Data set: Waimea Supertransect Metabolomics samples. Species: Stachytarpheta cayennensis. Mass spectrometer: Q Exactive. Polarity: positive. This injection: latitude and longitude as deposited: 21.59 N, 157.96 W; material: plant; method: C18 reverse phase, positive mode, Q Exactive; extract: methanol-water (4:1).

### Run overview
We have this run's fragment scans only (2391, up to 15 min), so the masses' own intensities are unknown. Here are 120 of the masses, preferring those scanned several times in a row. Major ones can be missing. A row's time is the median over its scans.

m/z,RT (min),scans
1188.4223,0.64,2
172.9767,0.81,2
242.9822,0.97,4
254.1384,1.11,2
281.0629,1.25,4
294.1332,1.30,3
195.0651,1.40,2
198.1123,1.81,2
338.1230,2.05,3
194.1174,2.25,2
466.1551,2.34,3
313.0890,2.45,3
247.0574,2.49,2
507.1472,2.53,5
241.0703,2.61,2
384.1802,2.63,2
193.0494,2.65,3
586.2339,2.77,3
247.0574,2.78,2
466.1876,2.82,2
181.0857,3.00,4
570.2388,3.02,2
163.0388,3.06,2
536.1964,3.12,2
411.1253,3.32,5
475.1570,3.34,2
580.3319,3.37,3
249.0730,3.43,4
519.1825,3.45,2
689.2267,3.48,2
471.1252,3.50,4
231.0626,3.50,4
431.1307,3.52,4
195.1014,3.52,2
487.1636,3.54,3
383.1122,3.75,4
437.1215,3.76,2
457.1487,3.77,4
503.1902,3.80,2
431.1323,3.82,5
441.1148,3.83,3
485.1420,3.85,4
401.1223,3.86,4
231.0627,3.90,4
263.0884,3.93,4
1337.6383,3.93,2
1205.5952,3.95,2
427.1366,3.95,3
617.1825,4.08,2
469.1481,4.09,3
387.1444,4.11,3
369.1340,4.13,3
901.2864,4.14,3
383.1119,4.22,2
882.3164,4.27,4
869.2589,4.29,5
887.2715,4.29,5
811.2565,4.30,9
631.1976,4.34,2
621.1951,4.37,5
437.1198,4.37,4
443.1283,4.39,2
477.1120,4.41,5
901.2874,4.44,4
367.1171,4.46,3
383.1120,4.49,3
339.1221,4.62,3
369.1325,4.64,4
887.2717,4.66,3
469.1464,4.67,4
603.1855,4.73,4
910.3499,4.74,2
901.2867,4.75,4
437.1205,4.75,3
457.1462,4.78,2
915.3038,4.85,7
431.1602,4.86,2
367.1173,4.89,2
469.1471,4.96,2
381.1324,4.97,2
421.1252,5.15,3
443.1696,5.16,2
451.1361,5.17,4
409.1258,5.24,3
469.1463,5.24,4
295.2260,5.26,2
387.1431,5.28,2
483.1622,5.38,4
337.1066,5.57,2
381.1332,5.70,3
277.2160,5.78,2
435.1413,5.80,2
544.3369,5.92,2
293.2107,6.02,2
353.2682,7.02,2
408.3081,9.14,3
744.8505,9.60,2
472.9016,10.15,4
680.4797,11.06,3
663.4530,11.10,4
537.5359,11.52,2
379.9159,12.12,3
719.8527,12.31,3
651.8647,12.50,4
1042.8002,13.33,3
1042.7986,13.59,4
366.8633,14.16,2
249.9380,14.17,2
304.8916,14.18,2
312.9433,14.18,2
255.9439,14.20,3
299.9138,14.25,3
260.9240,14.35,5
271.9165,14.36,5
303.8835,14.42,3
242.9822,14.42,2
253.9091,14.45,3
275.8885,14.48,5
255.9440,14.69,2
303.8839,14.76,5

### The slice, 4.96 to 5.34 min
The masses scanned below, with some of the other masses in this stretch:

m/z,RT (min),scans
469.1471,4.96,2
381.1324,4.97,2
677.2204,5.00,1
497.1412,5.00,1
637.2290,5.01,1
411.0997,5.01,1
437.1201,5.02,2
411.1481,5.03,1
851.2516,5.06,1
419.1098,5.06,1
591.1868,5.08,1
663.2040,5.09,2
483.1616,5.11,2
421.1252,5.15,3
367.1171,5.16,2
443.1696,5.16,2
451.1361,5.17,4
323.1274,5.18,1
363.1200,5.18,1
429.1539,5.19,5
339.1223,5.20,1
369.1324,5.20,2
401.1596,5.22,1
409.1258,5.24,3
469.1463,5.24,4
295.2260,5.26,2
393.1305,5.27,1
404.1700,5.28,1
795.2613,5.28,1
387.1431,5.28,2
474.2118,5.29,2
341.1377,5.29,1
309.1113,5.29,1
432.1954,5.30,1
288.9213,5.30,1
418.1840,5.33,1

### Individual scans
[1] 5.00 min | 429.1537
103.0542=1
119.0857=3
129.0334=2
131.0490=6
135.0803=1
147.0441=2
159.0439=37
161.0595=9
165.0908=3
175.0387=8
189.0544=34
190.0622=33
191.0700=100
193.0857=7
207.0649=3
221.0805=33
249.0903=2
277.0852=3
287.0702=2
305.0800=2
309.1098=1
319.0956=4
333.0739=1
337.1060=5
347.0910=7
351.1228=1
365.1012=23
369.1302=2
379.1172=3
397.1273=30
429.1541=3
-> C23H25O8+; most likely C23H24O8 as [M+H]+. No structure assigned. Confidence 0.88.
Peak formulas, by exact mass: 429.1541 C23H25O8+ precursor | 347.0910 C21H15O5+ | 221.0805 C12H13O4+ | 193.0857 C11H13O3+ | 191.0700 C11H11O3+ | 190.0622 C11H10O3+• | 189.0544 C11H9O3+ | 175.0387 C10H7O3+ | 161.0595 C10H9O2+ | 159.0439 C10H7O2+ | 131.0490 C9H7O+
Chance of each structure for C23H24O8 [M+H]+: COC(=O)C=Cc1ccc(OCOc2ccc(C=CC(=O)OC)cc2OC)c(OC)c1: 0.18 | COC(=O)C=Cc1cc(OC)c2c(c1)C(C(=O)OC)C(c1ccc(OC)c(OC)c1)O2: 0.07 | something else: 0.75

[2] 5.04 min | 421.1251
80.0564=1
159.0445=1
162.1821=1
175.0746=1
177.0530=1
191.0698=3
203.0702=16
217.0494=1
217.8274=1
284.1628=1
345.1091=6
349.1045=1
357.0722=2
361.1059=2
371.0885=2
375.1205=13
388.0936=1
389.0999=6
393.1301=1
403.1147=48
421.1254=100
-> C22H22NaO7+; most likely C22H22O7 as [M+Na]+. No structure assigned. Confidence 0.89.
Peak formulas, by exact mass: 421.1254 C22H22NaO7+ precursor | 403.1147 C22H20NaO6+ (loss of H2O) | 389.0999 C21H18NaO6+ (loss of CH4O) | 375.1205 C21H20NaO5+ (loss of CH2O2) | 345.1091 C20H18NaO4+ (loss of C2H4O3) | 203.0702 C12H11O3+ | 191.0698 C11H11O3+

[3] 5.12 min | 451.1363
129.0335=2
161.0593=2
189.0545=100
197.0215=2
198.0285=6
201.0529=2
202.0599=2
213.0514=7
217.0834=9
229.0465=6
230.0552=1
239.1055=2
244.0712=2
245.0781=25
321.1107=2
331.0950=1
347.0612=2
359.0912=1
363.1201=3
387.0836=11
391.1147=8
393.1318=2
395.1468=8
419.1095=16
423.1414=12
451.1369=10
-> Ion formula probably C23H24NaO8+. Confidence 0.59.
Peak formulas, by exact mass: 451.1369 C23H24NaO8+ precursor | 423.1414 C22H24NaO7+ (loss of CO) | 419.1095 C22H20NaO7+ (loss of CH4O) | 395.1468 C21H24NaO6+ (loss of C2O2) | 391.1147 C21H20NaO6+ (loss of C2H4O2) | 245.0781 C12H14NaO4+ | 229.0465 C11H10NaO4+ | 217.0834 C11H14NaO3+ | 189.0545 C11H9O3+

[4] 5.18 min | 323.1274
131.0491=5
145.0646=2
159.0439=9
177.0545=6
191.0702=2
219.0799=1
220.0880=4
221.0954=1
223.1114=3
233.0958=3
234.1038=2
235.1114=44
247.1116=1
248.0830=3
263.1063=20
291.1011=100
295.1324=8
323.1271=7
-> Ion formula probably C20H19O4+. Confidence 0.70.
Peak formulas, by exact mass: 323.1271 C20H19O4+ precursor | 295.1324 C19H19O3+ (loss of CO) | 291.1011 C19H15O3+ (loss of CH4O) | 263.1063 C18H15O2+ (loss of C2H4O2) | 235.1114 C17H15O+ (loss of C3H4O3) | 177.0545 C10H9O3+ (loss of C10H10O) | 159.0439 C10H7O2+ (loss of C10H12O2) | 131.0491 C9H7O+ (loss of C11H12O3)

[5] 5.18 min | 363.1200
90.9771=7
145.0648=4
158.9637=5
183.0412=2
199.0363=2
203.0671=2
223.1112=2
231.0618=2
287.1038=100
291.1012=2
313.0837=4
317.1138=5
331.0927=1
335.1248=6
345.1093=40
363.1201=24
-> C20H20NaO5+; most likely C20H20O5 as [M+Na]+. No structure assigned. Confidence 0.73.
Peak formulas, by exact mass: 363.1201 C20H20NaO5+ precursor | 345.1093 C20H18NaO4+ (loss of H2O) | 335.1248 C19H20NaO4+ (loss of CO) | 287.1038 C18H16NaO2+ (loss of C2H4O3) | 145.0648 C10H9O+

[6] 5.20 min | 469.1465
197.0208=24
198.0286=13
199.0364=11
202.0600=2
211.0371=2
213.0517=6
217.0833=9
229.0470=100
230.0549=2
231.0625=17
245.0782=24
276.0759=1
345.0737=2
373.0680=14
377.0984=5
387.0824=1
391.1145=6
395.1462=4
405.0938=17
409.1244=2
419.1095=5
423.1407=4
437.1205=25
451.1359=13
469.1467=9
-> Ion formula probably C23H26NaO9+. Possibly formed in the source. Confidence 0.76.
Peak formulas, by exact mass: 469.1467 C23H26NaO9+ precursor | 451.1359 C23H24NaO8+ (loss of H2O) | 437.1205 C22H22NaO8+ (loss of CH4O) | 423.1407 C22H24NaO7+ (loss of CH2O2) | 395.1462 C21H24NaO6+ (loss of C2H2O3) | 391.1145 C21H20NaO6+ (loss of C2H6O3) | 245.0782 C12H14NaO4+ | 231.0625 C11H12NaO4+ | 229.0470 C11H10NaO4+ | 217.0833 C11H14NaO3+ | 213.0517 C11H10NaO3+ | 199.0364 C10H8NaO3+ | 198.0286 C10H7NaO3+• | 197.0208 C10H6NaO3+

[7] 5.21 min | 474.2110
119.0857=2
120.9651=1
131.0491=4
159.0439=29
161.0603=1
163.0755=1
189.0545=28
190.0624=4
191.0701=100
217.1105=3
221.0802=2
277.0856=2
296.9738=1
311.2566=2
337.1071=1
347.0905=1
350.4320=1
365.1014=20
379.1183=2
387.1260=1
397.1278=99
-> [M+NH4]+ of C25H28O8; a weak lead is CCOC(=O)C=Cc1ccc(OCOc2ccc(C=CC(=O)OCC)cc2OC)c(OC)c1 or something close to it. Confidence 0.51. Likely class: Cinnamic acids and derivatives.
Peak formulas, by exact mass: 397.1278 C22H21O7+ | 191.0701 C11H11O3+ | 189.0545 C11H9O3+ | 159.0439 C10H7O2+

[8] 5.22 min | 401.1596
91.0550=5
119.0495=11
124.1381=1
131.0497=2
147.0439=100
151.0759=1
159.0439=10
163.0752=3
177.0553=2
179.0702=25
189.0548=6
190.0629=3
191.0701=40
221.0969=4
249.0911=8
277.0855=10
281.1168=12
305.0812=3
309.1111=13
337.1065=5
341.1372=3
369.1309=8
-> Candidate ion formulas, none certain: C22H25O7+, score 0.79. If right, neutral C22H24O7, [M+H]+. Under C22H25O7+: assigned ions: 337.1065 C20H17O5+, 281.1168 C18H17O3+, 249.0911 C17H13O2+, 191.0701 C11H11O3+, 189.0548 C11H9O3+, 179.0702 C10H11O3+, 159.0439 C10H7O2+, 147.0439 C9H7O2+, 119.0495 C8H7O+, 91.0550 C7H7+.

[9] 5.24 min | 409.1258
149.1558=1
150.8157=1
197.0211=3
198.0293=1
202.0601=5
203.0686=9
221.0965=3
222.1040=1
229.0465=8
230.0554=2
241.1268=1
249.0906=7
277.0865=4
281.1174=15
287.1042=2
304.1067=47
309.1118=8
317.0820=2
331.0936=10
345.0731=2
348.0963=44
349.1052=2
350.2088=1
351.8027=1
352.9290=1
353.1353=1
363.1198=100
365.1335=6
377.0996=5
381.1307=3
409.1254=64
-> Ion formula probably C21H22NaO7+. Another ion of the same compound would help confirm this. Confidence 0.80.
Peak formulas, by exact mass: 409.1254 C21H22NaO7+ precursor | 377.0996 C20H18NaO6+ (loss of CH4O) | 363.1198 C20H20NaO5+ (loss of CH2O2) | 348.0963 C19H17NaO5+• | 331.0936 C19H16NaO4+ (loss of C2H6O3) | 309.1118 C19H17O4+ (loss of C2H5NaO3) | 304.1067 C18H17NaO3+• | 281.1174 C18H17O3+ (loss of C3H5NaO4) | 277.0865 C18H13O3+ | 249.0906 C17H13O2+ (loss of C4H9NaO5) | 229.0465 C11H10NaO4+ (loss of C10H12O3) | 203.0686 C10H12NaO3+

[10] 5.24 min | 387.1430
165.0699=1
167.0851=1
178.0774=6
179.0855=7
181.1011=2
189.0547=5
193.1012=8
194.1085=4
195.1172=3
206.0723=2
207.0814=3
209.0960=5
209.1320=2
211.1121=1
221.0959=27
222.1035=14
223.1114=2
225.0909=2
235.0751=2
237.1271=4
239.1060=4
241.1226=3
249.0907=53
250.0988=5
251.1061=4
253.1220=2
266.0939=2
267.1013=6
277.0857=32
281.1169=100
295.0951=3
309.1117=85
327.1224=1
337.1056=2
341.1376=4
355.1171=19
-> C21H23O7+; most likely C21H22O7 as [M+H]+. No structure assigned. Confidence 0.77.
Peak formulas, by exact mass: 355.1171 C20H19O6+ (loss of CH4O) | 309.1117 C19H17O4+ (loss of C2H6O3) | 281.1169 C18H17O3+ (loss of C3H6O4) | 277.0857 C18H13O3+ | 267.1013 C17H15O3+ (loss of C4H8O4) | 249.0907 C17H13O2+ (loss of C4H10O5) | 222.1035 C16H14O+• | 221.0959 C16H13O+ (loss of C5H10O6) | 209.0960 C15H13O+ (loss of C6H10O6) | 193.1012 C15H13+ (loss of C6H10O7) | 189.0547 C11H9O3+ (loss of C10H14O4) | 179.0855 C14H11+
Chance of each structure for C21H22O7 [M+H]+: C=C1C(=O)C23CC1(OC)CCC2C12C=CC(=O)C(C)(C(=O)O1)C2C3C(=O)OC: 0.32 | something else: 0.68

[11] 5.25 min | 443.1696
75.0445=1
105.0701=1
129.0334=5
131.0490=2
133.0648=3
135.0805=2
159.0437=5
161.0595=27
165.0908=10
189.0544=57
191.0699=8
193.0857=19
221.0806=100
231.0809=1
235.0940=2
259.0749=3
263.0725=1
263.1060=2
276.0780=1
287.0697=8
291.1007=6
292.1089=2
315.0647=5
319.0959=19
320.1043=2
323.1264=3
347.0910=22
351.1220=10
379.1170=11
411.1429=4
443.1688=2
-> Ion formula probably C24H27O8+. Confidence 0.66.
Peak formulas, by exact mass: 443.1688 C24H27O8+ precursor | 379.1170 C22H19O6+ | 351.1220 C21H19O5+ (loss of C3H8O3) | 347.0910 C21H15O5+ | 221.0806 C12H13O4+ | 193.0857 C11H13O3+ | 191.0699 C11H11O3+ | 189.0544 C11H9O3+ | 165.0908 C10H13O2+ | 161.0595 C10H9O2+ | 159.0437 C10H7O2+ | 129.0334 C9H5O+

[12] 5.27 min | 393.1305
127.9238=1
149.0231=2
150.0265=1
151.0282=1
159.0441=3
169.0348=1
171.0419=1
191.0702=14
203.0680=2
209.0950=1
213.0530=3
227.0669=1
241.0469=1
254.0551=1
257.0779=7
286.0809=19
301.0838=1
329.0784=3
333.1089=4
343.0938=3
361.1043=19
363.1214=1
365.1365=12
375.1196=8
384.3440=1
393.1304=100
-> C21H22NaO6+; most likely C21H22O6 as [M+Na]+. No structure assigned. Confidence 0.98.
Peak formulas, by exact mass: 393.1304 C21H22NaO6+ precursor | 375.1196 C21H20NaO5+ (loss of H2O) | 365.1365 C20H22NaO5+ (loss of CO) | 363.1214 C20H20NaO5+ (loss of CH2O) | 361.1043 C20H18NaO5+ (loss of CH4O) | 301.0838 C18H14NaO3+ (loss of C3H8O3) | 286.0809 C14H15NaO5+• | 257.0779 C13H14NaO4+ (loss of C8H8O2) | 241.0469 C12H10NaO4+ (loss of C9H12O2) | 213.0530 C11H10NaO3+ (loss of C10H12O3) | 203.0680 C10H12NaO3+ (loss of C11H10O3) | 191.0702 C11H11O3+ | 171.0419 C9H8NaO2+ | 159.0441 C10H7O2+ | 149.0231 C8H5O3+

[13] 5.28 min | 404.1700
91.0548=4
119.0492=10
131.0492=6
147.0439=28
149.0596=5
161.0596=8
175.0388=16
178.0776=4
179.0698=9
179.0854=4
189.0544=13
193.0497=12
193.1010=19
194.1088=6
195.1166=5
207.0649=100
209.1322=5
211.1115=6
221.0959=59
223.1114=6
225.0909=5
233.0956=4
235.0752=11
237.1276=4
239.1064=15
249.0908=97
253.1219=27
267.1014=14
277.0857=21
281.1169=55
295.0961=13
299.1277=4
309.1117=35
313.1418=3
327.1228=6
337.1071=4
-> Appears at about the same time as scan 10, and together they fit one molecule, C21H22O7, as [M+H]+ there and [M+NH4]+ here. That would make the ion C21H26NO7+.
Peak formulas, by exact mass: 327.1228 C19H19O5+ (loss of C2H7NO2) | 309.1117 C19H17O4+ | 295.0961 C18H15O4+ | 281.1169 C18H17O3+ (loss of C3H9NO4) | 277.0857 C18H13O3+ | 267.1014 C17H15O3+ (loss of C4H11NO4) | 253.1219 C17H17O2+ (loss of C4H9NO5) | 239.1064 C16H15O2+ (loss of C5H11NO5) | 225.0909 C15H13O2+ (loss of C6H13NO5) | 223.1114 C16H15O+ (loss of C5H11NO6) | 221.0959 C16H13O+ (loss of C5H13NO6) | 211.1115 C15H15O+ (loss of C6H11NO6) | 209.1322 C16H17+ (loss of C5H9NO7) | 207.0649 C11H11O4+ (loss of C10H15NO3) | 195.1166 C15H15+ | 193.1010 C15H13+ | 193.0497 C10H9O4+ | 189.0544 C11H9O3+ | 179.0854 C14H11+ | 179.0698 C10H11O3+ | 175.0388 C10H7O3+ | 161.0596 C10H9O2+ | 149.0596 C9H9O2+ | 147.0439 C9H7O2+ | 131.0492 C9H7O+ | 119.0492 C8H7O+

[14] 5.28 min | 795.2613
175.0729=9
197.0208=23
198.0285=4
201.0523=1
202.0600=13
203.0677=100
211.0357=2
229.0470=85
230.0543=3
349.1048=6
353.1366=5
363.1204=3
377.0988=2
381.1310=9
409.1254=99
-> Appears at about the same time as scan 10, and together they fit one molecule, C21H22O7, as [M+H]+ there and [2M+Na]+ here. So this ion is probably C42H44NaO14+.
Peak formulas, by exact mass: 409.1254 C21H22NaO7+ | 381.1310 C20H22NaO6+ | 353.1366 C19H22NaO5+ | 349.1048 C19H18NaO5+ | 229.0470 C11H10NaO4+ | 203.0677 C10H12NaO3+ | 202.0600 C10H11NaO3+• | 197.0208 C10H6NaO3+ | 175.0729 C9H12NaO2+

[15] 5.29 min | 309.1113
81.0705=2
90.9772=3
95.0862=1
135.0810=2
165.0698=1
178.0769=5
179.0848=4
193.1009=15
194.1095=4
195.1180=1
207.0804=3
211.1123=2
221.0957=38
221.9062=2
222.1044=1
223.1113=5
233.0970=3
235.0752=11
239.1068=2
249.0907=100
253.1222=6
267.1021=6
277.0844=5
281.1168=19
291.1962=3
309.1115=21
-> Ion formula probably C19H17O4+. Confidence 0.76.
Peak formulas, by exact mass: 309.1115 C19H17O4+ precursor | 281.1168 C18H17O3+ (loss of CO) | 267.1021 C17H15O3+ (loss of C2H2O) | 253.1222 C17H17O2+ (loss of C2O2) | 249.0907 C17H13O2+ (loss of C2H4O2) | 235.0752 C16H11O2+ (loss of C3H6O2) | 223.1113 C16H15O+ (loss of C3H2O3) | 221.0957 C16H13O+ (loss of C3H4O3) | 193.1009 C15H13+ (loss of C4H4O4) | 179.0848 C14H11+ (loss of C5H6O4)

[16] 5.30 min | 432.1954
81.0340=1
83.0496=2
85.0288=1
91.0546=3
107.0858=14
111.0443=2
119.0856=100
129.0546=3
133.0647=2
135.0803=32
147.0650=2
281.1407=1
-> Candidate ion formulas, none certain: C30H26NO2+, score 0.81; C22H30N3O4S+, score 0.19. If right, neutral C30H25NO2, [M+H]+. Under C30H26NO2+: assigned product ions: 135.0803 C9H11O+, 119.0856 C9H11+, 107.0858 C8H11+.

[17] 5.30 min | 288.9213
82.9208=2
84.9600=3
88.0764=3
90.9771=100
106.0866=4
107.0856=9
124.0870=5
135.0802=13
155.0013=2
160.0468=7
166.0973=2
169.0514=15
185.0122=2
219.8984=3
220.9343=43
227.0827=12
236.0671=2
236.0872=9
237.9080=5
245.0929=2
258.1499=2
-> Reads as inorganic or metal-containing ion. Confidence 0.80.

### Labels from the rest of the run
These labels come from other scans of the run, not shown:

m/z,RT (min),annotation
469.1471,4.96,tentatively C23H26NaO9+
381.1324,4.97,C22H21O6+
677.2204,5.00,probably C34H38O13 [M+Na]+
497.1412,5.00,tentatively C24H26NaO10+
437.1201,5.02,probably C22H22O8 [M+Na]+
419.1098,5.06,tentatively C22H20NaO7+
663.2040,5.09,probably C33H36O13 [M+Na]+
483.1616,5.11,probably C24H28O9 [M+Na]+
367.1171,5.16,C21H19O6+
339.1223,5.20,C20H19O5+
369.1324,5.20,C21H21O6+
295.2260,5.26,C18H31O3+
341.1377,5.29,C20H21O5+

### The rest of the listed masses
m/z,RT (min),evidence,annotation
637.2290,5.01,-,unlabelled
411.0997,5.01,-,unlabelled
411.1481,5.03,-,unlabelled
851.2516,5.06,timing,probably [2M+Na]+ of the molecule that gives 437.1201 (C22H22O8)
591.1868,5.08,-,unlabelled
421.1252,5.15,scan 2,probably C22H22O7 [M+Na]+
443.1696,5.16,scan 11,tentatively C24H27O8+
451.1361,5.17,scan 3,tentatively C23H24NaO8+
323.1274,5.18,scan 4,tentatively C20H19O4+
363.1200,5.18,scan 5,probably C20H20O5 [M+Na]+
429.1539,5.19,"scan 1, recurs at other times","probably C23H24O8 [M+H]+ (perhaps background, or a peak's tail)"
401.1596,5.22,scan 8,unlabelled
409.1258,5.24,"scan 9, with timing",probably [M+Na]+ of the molecule that gives 387.1431 (C21H22O7)
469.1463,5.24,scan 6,tentatively C23H26NaO9+
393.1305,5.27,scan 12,probably C21H22O6 [M+Na]+
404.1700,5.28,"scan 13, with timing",probably [M+NH4]+ of the molecule that gives 387.1431 (C21H22O7)
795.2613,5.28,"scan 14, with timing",probably [2M+Na]+ of the molecule that gives 387.1431 (C21H22O7)
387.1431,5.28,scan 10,probably C21H22O7 [M+H]+
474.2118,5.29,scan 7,"tentatively CCOC(=O)C=Cc1ccc(OCOc2ccc(C=CC(=O)OCC)cc2OC)c(OC)c1 or an isomer, C25H28O8 [M+NH4]+"
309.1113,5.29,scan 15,tentatively C19H17O4+
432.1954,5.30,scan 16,unlabelled
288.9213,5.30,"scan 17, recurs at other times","probably an inorganic or metal-containing ion (perhaps background, or a peak's tail)"
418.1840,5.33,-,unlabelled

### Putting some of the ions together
- At 5.02 min, 2 masses probably come from one molecule, C22H22O8: 437.1201 [M+Na]+ and 851.2516 [2M+Na]+.
- At 5.28 min, 4 masses probably come from one molecule, C21H22O7: 387.1431 [M+H]+, 409.1258 [M+Na]+, 404.1700 [M+NH4]+ and 795.2613 [2M+Na]+.